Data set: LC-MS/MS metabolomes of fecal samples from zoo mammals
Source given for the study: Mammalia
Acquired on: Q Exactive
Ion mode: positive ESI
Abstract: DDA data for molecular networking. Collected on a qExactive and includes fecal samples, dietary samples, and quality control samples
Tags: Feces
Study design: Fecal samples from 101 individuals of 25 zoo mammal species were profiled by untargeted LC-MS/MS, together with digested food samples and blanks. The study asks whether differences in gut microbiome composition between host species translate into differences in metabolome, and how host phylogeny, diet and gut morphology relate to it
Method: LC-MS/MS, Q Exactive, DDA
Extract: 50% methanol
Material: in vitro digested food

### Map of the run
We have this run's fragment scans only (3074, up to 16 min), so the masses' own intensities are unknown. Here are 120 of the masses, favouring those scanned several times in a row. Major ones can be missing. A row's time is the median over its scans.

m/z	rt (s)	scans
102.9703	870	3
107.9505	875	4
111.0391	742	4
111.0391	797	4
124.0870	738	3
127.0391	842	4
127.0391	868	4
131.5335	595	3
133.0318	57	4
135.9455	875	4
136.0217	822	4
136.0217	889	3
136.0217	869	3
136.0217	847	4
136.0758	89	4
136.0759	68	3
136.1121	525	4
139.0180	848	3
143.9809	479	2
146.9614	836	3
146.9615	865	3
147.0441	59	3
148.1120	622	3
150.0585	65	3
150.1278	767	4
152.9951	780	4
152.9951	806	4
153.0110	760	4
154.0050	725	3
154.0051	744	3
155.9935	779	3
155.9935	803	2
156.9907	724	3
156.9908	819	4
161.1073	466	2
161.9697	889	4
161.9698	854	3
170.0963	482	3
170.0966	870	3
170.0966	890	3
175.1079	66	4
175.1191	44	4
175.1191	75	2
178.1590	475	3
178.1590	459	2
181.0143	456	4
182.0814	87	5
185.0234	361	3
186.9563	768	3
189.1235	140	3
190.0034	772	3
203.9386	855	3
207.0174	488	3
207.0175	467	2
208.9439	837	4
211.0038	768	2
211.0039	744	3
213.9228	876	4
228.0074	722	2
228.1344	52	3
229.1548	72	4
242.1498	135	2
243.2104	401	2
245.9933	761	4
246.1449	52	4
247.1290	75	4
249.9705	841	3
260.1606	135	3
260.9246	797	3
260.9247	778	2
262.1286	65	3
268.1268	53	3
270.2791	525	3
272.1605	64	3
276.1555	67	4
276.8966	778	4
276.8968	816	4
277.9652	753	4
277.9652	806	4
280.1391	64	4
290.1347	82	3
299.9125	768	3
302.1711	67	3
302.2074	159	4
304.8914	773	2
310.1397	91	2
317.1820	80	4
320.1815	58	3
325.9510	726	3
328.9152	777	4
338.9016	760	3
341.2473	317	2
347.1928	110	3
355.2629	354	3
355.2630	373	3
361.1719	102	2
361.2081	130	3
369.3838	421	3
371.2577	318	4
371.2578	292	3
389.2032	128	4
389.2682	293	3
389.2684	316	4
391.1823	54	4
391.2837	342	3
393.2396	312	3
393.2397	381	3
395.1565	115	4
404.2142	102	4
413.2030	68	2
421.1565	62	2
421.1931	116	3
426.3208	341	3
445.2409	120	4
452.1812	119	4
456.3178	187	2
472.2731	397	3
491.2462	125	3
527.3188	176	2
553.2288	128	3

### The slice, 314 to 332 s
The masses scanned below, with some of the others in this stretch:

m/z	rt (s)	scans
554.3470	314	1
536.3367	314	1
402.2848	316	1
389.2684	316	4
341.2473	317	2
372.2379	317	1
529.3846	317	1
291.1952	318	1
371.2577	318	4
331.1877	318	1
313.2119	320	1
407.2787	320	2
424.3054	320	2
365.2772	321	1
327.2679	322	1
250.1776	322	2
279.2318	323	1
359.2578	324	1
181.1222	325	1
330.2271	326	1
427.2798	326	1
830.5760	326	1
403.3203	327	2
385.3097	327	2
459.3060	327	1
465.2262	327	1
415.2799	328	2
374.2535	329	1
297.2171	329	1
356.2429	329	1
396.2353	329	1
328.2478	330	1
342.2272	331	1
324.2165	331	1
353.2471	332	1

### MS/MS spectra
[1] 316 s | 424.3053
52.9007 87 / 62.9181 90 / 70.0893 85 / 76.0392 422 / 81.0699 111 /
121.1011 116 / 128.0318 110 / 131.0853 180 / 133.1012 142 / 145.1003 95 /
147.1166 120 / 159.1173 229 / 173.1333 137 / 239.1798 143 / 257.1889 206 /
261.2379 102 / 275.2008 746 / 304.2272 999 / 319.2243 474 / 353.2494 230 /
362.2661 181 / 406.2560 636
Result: Ion formula C24H42NO5+; adduct and structure open. Class: Steroids and steroid derivatives.
Annotated peaks:
- 304.2272: C19H30NO2+
- 275.2008: C18H27O2+
- 173.1333: C13H17+
- 159.1173: C12H15+
- 147.1166: C11H15+
- 145.1003: C11H13+
- 133.1012: C10H13+
- 131.0853: C10H11+
- 121.1011: C9H13+
- 81.0699: C6H9+

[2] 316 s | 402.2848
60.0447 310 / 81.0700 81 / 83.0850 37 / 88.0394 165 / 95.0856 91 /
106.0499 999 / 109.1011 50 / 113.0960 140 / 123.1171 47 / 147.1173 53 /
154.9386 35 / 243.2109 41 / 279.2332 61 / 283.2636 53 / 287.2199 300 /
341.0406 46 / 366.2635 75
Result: Ion C21H40NO6+, likely [M+H]+ of C21H39NO6; structure open. Class: Carboxylic acids and derivatives.
Annotated peaks:
- 366.2635: C21H36NO4+ (loss of 2 H2O)
- 283.2636: C18H35O2+
- 243.2109: C18H27+
- 147.1173: C11H15+
- 123.1171: C9H15+
- 113.0960: C7H13O+
- 109.1011: C8H13+
- 106.0499: C3H8NO3+
- 95.0856: C7H11+
- 88.0394: C3H6NO2+
- 81.0700: C6H9+
- 60.0447: C2H6NO+

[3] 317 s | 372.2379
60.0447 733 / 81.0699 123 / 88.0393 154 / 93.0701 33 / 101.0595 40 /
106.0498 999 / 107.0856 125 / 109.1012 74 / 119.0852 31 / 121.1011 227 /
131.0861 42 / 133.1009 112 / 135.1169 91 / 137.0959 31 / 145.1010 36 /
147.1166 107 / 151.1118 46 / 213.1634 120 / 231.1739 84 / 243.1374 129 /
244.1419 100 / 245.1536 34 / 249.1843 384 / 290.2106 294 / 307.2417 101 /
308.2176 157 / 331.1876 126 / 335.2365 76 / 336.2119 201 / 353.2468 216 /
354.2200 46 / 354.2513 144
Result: Ion C19H34NO6+, likely [M+H]+ of C19H33NO6; structure open.
Annotated peaks:
- 290.2106: C18H28NO2+
- 249.1843: C16H25O2+
- 243.1374: C16H19O2+
- 231.1739: C16H23O+
- 213.1634: C16H21+
- 151.1118: C10H15O+
- 147.1166: C11H15+
- 135.1169: C10H15+
- 133.1009: C10H13+
- 131.0861: C10H11+
- 121.1011: C9H13+
- 109.1012: C8H13+
- 107.0856: C8H11+
- 106.0498: C3H8NO3+
- 88.0393: C3H6NO2+
- 81.0699: C6H9+
- 60.0447: C2H6NO+

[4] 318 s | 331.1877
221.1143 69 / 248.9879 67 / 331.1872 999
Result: Ion formula C18H28NaO4+; adduct and structure open. This ion alone may not settle the call.
Annotated peaks:
- 331.1872: C18H28NaO4+ precursor
- 221.1143: C11H18NaO3+

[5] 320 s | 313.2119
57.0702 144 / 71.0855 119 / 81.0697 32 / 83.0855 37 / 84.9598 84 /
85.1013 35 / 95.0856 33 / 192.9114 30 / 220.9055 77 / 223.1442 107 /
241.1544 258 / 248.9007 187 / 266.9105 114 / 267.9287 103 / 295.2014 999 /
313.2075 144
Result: Ion C16H29N2O4+, likely [M+H]+ of C16H28N2O4; structure open.
Annotated peaks:
- 295.2014: C16H27N2O3+ (loss of H2O)
- 241.1544: C12H21N2O3+ (loss of C4H8O)
- 223.1442: C12H19N2O2+ (loss of C4H10O2)
- 71.0855: C5H11+
- 57.0702: C4H9+

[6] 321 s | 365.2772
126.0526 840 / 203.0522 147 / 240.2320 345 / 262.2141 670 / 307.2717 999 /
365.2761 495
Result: [M+Na]+ of C19H38N2O3: Lauramidopropyl betaine, CCCCCCCCCCCC(=O)NCCC[N+](C)(C)CC(=O)[O-], or an isomer much like it.
Annotated peaks:
- 365.2761: C19H38N2NaO3+ precursor
- 307.2717: C17H36N2NaO+ (loss of C2H2O2)
- 262.2141: C15H29NNaO+
- 240.2320: C15H30NO+
- 126.0526: C4H9NNaO2+

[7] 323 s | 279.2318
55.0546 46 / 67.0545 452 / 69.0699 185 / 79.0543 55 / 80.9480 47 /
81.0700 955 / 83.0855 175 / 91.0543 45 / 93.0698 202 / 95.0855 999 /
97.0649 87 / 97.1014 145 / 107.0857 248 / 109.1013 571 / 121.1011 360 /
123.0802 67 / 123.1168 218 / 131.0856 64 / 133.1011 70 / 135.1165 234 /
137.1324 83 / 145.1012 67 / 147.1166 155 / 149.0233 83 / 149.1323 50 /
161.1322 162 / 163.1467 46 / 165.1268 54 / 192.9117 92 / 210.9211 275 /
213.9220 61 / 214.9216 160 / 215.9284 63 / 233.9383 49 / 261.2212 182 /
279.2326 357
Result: Ion formula C18H31O2+; adduct and structure open. Class: Fatty Acyls.
Annotated peaks:
- 279.2326: C18H31O2+ precursor
- 261.2212: C18H29O+ (loss of H2O)
- 165.1268: C11H17O+
- 161.1322: C12H17+
- 149.1323: C11H17+
- 147.1166: C11H15+
- 145.1012: C11H13+
- 137.1324: C10H17+
- 135.1165: C10H15+
- 133.1011: C10H13+
- 131.0856: C10H11+
- 123.1168: C9H15+
- 123.0802: C8H11O+
- 121.1011: C9H13+
- 109.1013: C8H13+
- 107.0857: C8H11+
- 97.1014: C7H13+
- 97.0649: C6H9O+
- 95.0855: C7H11+
- 93.0698: C7H9+
- 91.0543: C7H7+
- 83.0855: C6H11+
- 81.0700: C6H9+
- 79.0543: C6H7+
- 69.0699: C5H9+
- 67.0545: C5H7+
- 55.0546: C4H7+

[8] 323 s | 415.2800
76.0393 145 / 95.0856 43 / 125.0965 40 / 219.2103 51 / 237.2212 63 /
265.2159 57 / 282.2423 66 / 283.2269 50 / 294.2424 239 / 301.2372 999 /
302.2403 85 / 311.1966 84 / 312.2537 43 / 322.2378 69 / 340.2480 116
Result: Best ion formula, uncertain: C21H39N2O6+.
Candidates, with the chance of each:
- CCC(CC(C)CC(C)CC(C)CC(C)C(=O)NCC(=O)O)C(=O)NCC(=O)O as [M+H]+: 0.10
- 17-(2,5-dioxopyrrolidin-1-yl)oxy-17-oxoheptadecanoic acid, O=C(O)CCCCCCCCCCCCCCCC(=O)ON1C(=O)CCC1=O as [M+NH4]+: 0.05
- other: 0.85
Annotated peaks:
- 340.2480: C19H34NO4+ (loss of C2H5NO2)
- 322.2378: C19H32NO3+ (loss of C2H7NO3)
- 312.2537: C18H34NO3+
- 311.1966: C16H27N2O4+
- 301.2372: C17H33O4+
- 294.2424: C18H32NO2+
- 283.2269: C17H31O3+
- 282.2423: C17H32NO2+
- 265.2159: C17H29O2+
- 237.2212: C16H29O+
- 219.2103: C16H27+
- 95.0856: C7H11+
- 76.0393: C2H6NO2+

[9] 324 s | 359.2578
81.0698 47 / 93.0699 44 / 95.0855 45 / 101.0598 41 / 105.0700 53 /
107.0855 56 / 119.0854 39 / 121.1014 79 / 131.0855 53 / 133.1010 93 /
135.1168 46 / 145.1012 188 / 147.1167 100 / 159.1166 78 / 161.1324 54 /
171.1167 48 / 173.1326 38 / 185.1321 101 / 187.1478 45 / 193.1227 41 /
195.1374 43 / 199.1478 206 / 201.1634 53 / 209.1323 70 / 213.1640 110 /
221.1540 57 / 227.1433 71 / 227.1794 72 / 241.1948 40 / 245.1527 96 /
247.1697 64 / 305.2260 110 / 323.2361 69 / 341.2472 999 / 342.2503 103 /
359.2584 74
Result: Ion formula C23H35O3+; adduct and structure open. Class: Steroids and steroid derivatives.
Annotated peaks:
- 359.2584: C23H35O3+ precursor
- 341.2472: C23H33O2+ (loss of H2O)
- 323.2361: C23H31O+ (loss of 2 H2O)
- 305.2260: C23H29+ (loss of 3 H2O)
- 247.1697: C16H23O2+
- 245.1527: C16H21O2+
- 241.1948: C18H25+
- 227.1794: C17H23+
- 227.1433: C16H19O+
- 221.1540: C14H21O2+
- 213.1640: C16H21+
- 201.1634: C15H21+
- 199.1478: C15H19+
- 195.1374: C12H19O2+
- 193.1227: C12H17O2+
- 187.1478: C14H19+
- 185.1321: C14H17+
- 171.1167: C13H15+
- 161.1324: C12H17+
- 159.1166: C12H15+
- 147.1167: C11H15+
- 145.1012: C11H13+
- 135.1168: C10H15+
- 133.1010: C10H13+
- 131.0855: C10H11+
- 121.1014: C9H13+
- 107.0855: C8H11+
- 105.0700: C8H9+
- 101.0598: C5H9O2+
- 95.0855: C7H11+
- 93.0699: C7H9+
- 81.0698: C6H9+

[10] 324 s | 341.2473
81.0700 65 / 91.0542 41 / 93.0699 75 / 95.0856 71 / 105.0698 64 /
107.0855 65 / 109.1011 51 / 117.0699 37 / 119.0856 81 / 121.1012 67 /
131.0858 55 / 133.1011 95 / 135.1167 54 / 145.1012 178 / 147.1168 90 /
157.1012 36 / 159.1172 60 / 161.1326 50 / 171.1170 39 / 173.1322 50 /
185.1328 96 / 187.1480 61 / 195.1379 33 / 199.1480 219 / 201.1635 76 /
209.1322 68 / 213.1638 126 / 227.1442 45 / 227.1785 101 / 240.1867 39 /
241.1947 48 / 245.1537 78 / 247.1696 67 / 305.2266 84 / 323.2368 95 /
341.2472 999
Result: Ion formula C23H33O2+; adduct and structure open.
Annotated peaks:
- 341.2472: C23H33O2+ precursor
- 323.2368: C23H31O+ (loss of H2O)
- 305.2266: C23H29+ (loss of 2 H2O)
- 247.1696: C16H23O2+ (loss of C7H10)
- 245.1537: C16H21O2+ (loss of C7H12)
- 241.1947: C18H25+
- 240.1867: C18H24+•
- 227.1785: C17H23+
- 213.1638: C16H21+
- 209.1322: C16H17+
- 201.1635: C15H21+
- 199.1480: C15H19+
- 195.1379: C12H19O2+
- 187.1480: C14H19+
- 185.1328: C14H17+
- 173.1322: C13H17+
- 171.1170: C13H15+
- 161.1326: C12H17+
- 159.1172: C12H15+
- 157.1012: C12H13+
- 147.1168: C11H15+
- 145.1012: C11H13+
- 135.1167: C10H15+
- 133.1011: C10H13+
- 131.0858: C10H11+
- 121.1012: C9H13+
- 119.0856: C9H11+
- 117.0699: C9H9+
- 109.1011: C8H13+
- 107.0855: C8H11+
- 105.0698: C8H9+
- 95.0856: C7H11+
- 93.0699: C7H9+
- 91.0542: C7H7+
- 81.0700: C6H9+

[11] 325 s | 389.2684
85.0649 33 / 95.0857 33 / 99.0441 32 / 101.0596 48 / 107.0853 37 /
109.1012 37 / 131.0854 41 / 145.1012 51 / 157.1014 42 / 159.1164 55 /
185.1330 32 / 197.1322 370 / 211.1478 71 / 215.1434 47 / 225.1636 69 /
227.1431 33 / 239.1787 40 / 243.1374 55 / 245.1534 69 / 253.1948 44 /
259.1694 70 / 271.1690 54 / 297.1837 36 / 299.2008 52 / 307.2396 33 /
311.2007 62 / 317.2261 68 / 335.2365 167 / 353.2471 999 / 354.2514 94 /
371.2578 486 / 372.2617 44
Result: Putatively 3alpha,6beta,7beta,12alpha-Tetrahydroxy-5beta-cholan-24-oic Acid (C24H40O6, [M+H-2H2O]+): OC(=O)CCC(C)C1CCC2C3C(O)C(O)C4CC(O)CCC4(C)C3CC(O)C12C The spectrum does not separate it from 1beta-Hydroxycholic acid (CC(CCC(=O)O)C1CCC2C3C(O)CC4CC(O)CC(O)C4(C)C3CC(O)C12C). (Steroids and steroid derivatives).
Annotated peaks:
- 371.2578: C24H35O3+ (loss of H2O)
- 353.2471: C24H33O2+ (loss of 2 H2O)
- 335.2365: C24H31O+ (loss of 3 H2O)
- 317.2261: C24H29+
- 311.2007: C21H27O2+
- 299.2008: C20H27O2+ (loss of C4H10O2)
- 271.1690: C18H23O2+
- 259.1694: C17H23O2+
- 253.1948: C19H25+
- 245.1534: C16H21O2+
- 239.1787: C18H23+
- 227.1431: C16H19O+
- 225.1636: C17H21+
- 211.1478: C16H19+
- 197.1322: C15H17+
- 185.1330: C14H17+
- 159.1164: C12H15+
- 157.1014: C12H13+
- 145.1012: C11H13+
- 131.0854: C10H11+
- 107.0853: C8H11+
- 95.0857: C7H11+

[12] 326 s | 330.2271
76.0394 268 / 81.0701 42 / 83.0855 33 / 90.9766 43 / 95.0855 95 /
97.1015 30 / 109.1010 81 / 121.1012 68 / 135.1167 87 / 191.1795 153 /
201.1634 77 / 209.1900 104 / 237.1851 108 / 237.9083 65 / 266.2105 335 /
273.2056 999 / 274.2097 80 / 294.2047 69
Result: Ion C17H32NO5+, likely [M+H]+ of C17H31NO5; structure open.
Candidates for C17H31NO5 [M+H]+, with the chance of each:
- O=C(O)CCCCCCCCCCCCCC(=O)NCC(=O)O (in silico): 0.24
- other: 0.76
Annotated peaks:
- 273.2056: C15H29O4+ (loss of C2H3NO)
- 266.2105: C16H28NO2+ (loss of CH2O2 + H2O)
- 237.1851: C15H25O2+ (loss of C2H7NO3)
- 209.1900: C14H25O+
- 201.1634: C15H21+
- 191.1795: C14H23+
- 135.1167: C10H15+
- 121.1012: C9H13+
- 109.1010: C8H13+
- 95.0855: C7H11+
- 81.0701: C6H9+
- 76.0394: C2H6NO2+

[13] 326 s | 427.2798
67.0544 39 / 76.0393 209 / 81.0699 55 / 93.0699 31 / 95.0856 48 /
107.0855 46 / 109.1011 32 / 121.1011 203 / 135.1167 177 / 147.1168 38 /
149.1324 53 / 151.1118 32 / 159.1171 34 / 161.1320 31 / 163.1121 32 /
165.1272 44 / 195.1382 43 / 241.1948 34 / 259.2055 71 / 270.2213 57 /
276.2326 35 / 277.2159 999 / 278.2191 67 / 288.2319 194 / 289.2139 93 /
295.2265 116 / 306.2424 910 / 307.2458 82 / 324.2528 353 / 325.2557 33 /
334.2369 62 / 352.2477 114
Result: Best ion formula, uncertain: C22H39N2O6+.
Annotated peaks:
- 352.2477: C20H34NO4+ (loss of C2H5NO2)
- 334.2369: C20H32NO3+ (loss of C2H7NO3)
- 324.2528: C19H34NO3+
- 306.2424: C19H32NO2+
- 295.2265: C18H31O3+
- 288.2319: C19H30NO+
- 277.2159: C18H29O2+
- 270.2213: C19H28N+
- 259.2055: C18H27O+
- 195.1382: C12H19O2+
- 165.1272: C11H17O+
- 149.1324: C11H17+
- 135.1167: C10H15+
- 121.1011: C9H13+
- 107.0855: C8H11+
- 95.0856: C7H11+
- 81.0699: C6H9+
- 76.0393: C2H6NO2+

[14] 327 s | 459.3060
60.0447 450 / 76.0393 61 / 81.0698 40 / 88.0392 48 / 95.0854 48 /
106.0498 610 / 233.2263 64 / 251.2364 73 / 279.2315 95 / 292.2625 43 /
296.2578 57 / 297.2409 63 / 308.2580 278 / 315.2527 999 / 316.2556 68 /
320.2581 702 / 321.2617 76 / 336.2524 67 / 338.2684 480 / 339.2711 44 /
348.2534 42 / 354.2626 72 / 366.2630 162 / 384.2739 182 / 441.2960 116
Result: Ion C23H43N2O7+, likely [M+H]+ of C23H42N2O7; structure open.
Candidates for C23H42N2O7 [M+H]+, with the chance of each:
- O=C(O)CNC(=O)CCCCCCCCCCCCCCCCC(=O)NC(CO)C(=O)O (in silico): 0.14
- O=C(O)CCCCCCCCCCCCCCCCC(=O)NC(CO)C(=O)NCC(=O)O (in silico): 0.05
- other: 0.81
Annotated peaks:
- 441.2960: C23H41N2O6+ (loss of H2O)
- 384.2739: C21H38NO5+ (loss of C2H5NO2)
- 366.2630: C21H36NO4+ (loss of C2H7NO3)
- 354.2626: C20H36NO4+
- 348.2534: C21H34NO3+
- 338.2684: C20H36NO3+
- 336.2524: C20H34NO3+
- 320.2581: C20H34NO2+
- 315.2527: C18H35O4+
- 308.2580: C19H34NO2+
- 296.2578: C18H34NO2+
- 292.2625: C19H34NO+
- 279.2315: C18H31O2+
- 251.2364: C17H31O+
- 233.2263: C17H29+
- 106.0498: C3H8NO3+
- 95.0854: C7H11+
- 88.0392: C3H6NO2+
- 76.0393: C2H6NO2+
- 60.0447: C2H6NO+

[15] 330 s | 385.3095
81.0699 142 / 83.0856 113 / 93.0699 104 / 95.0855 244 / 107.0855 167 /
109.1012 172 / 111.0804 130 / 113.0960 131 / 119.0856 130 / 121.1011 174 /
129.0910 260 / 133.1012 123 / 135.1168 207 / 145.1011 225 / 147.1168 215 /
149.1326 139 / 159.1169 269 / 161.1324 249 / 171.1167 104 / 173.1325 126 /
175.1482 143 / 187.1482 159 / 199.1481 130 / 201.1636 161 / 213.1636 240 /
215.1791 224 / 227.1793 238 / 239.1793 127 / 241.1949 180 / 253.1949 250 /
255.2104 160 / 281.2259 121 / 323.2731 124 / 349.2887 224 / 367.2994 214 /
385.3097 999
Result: Ion formula C26H41O2+; adduct and structure open. Class: Steroids and steroid derivatives.
Annotated peaks:
- 385.3097: C26H41O2+ precursor
- 367.2994: C26H39O+ (loss of H2O)
- 349.2887: C26H37+ (loss of 2 H2O)
- 323.2731: C24H35+ (loss of C2H6O2)
- 281.2259: C21H29+
- 255.2104: C19H27+
- 253.1949: C19H25+
- 241.1949: C18H25+
- 239.1793: C18H23+
- 227.1793: C17H23+
- 215.1791: C16H23+
- 213.1636: C16H21+
- 201.1636: C15H21+
- 199.1481: C15H19+
- 187.1482: C14H19+
- 175.1482: C13H19+
- 173.1325: C13H17+
- 171.1167: C13H15+
- 161.1324: C12H17+
- 159.1169: C12H15+
- 149.1326: C11H17+
- 147.1168: C11H15+
- 145.1011: C11H13+
- 135.1168: C10H15+
- 133.1012: C10H13+
- 129.0910: C7H13O2+
- 121.1011: C9H13+
- 119.0856: C9H11+
- 113.0960: C7H13O+
- 111.0804: C7H11O+
- 109.1012: C8H13+
- 107.0855: C8H11+
- 95.0855: C7H11+
- 93.0699: C7H9+
- 83.0856: C6H11+
- 81.0699: C6H9+

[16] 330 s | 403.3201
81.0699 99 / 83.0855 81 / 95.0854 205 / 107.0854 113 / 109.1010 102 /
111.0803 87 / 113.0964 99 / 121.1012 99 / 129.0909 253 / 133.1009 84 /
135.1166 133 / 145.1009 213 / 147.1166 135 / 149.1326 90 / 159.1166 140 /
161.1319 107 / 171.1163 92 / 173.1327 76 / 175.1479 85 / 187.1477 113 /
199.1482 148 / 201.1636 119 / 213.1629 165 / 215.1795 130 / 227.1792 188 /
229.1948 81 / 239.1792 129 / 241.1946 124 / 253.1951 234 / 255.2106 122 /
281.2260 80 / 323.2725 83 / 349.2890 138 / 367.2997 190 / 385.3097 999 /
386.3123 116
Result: Ion formula C26H43O3+; adduct and structure open. Class: Steroids and steroid derivatives.
Annotated peaks:
- 385.3097: C26H41O2+ (loss of H2O)
- 367.2997: C26H39O+ (loss of 2 H2O)
- 349.2890: C26H37+ (loss of 3 H2O)
- 323.2725: C24H35+
- 255.2106: C19H27+
- 241.1946: C18H25+
- 229.1948: C17H25+
- 227.1792: C17H23+
- 215.1795: C16H23+
- 213.1629: C16H21+
- 201.1636: C15H21+
- 199.1482: C15H19+
- 187.1477: C14H19+
- 175.1479: C13H19+
- 173.1327: C13H17+
- 171.1163: C13H15+
- 161.1319: C12H17+
- 159.1166: C12H15+
- 149.1326: C11H17+
- 147.1166: C11H15+
- 145.1009: C11H13+
- 135.1166: C10H15+
- 133.1009: C10H13+
- 129.0909: C7H13O2+
- 121.1012: C9H13+
- 113.0964: C7H13O+
- 111.0803: C7H11O+
- 109.1010: C8H13+
- 107.0854: C8H11+
- 95.0854: C7H11+
- 83.0855: C6H11+
- 81.0699: C6H9+

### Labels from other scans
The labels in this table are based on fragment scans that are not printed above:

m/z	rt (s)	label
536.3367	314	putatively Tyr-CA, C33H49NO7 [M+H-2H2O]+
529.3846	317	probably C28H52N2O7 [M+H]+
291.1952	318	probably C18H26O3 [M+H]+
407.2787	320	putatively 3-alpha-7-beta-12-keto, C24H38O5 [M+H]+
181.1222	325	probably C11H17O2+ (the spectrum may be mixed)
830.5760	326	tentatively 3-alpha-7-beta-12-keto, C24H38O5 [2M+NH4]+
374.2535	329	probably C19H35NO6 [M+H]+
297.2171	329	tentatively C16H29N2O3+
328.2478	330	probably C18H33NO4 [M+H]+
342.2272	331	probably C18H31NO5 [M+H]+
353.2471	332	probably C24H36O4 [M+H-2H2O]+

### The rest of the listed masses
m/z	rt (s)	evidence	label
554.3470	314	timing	probably [M+H-H2O]+ of the molecule that gives 536.3367 (putatively Tyr-CA)
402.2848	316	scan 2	probably C21H39NO6 [M+H]+
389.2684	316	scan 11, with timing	putatively 3alpha,6beta,7beta,12alpha-Tetrahydroxy-5beta-cholan-24-oic Acid or an isomer, C24H40O6 [M+H-2H2O]+, though it may just be [M+H-H2O]+ of the molecule that gives 407.2787 (putatively 3-alpha-7-beta-12-keto)
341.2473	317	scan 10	C23H33O2+
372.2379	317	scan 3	probably C19H33NO6 [M+H]+
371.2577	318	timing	probably [M+H-2H2O]+ of the molecule that gives 407.2787 (putatively 3-alpha-7-beta-12-keto)
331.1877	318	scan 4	probably C18H28NaO4+
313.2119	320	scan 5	probably C16H28N2O4 [M+H]+
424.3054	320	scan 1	C24H42NO5+
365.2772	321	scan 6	Lauramidopropyl betaine or an isomer, C19H38N2O3 [M+Na]+, usually a lab contaminant
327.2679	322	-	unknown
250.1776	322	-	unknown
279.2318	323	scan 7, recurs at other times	C18H31O2+ (perhaps background, or a peak's tail)
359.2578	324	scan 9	C23H35O3+
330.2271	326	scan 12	probably C17H31NO5 [M+H]+
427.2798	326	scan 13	tentatively C22H39N2O6+
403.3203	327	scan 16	C26H43O3+
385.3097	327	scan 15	C26H41O2+
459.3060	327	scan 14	probably C23H42N2O7 [M+H]+
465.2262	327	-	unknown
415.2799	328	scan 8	tentatively C21H39N2O6+
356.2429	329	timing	probably [M+H-H2O]+ of the molecule that gives 374.2535 (C19H35NO6)
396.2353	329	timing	probably [M+Na]+ of the molecule that gives 374.2535 (C19H35NO6)
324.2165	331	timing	probably [M+H-H2O]+ of the molecule that gives 342.2272 (C18H31NO5)

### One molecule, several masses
- At 314 s, 2 masses probably come from one molecule, putatively Tyr-CA (C33H49NO7): 536.3367 [M+H-2H2O]+ and 554.3470 [M+H-H2O]+.
- At 320 s, 2 masses probably come from one molecule, putatively 3-alpha-7-beta-12-keto (C24H38O5): 407.2787 [M+H]+ and 371.2577 [M+H-2H2O]+.
- At 329 s, 3 masses probably come from one molecule, C19H35NO6: 374.2535 [M+H]+, 396.2353 [M+Na]+ and 356.2429 [M+H-H2O]+.
- At 331 s, 2 masses probably come from one molecule, C18H31NO5: 342.2272 [M+H]+ and 324.2165 [M+H-H2O]+.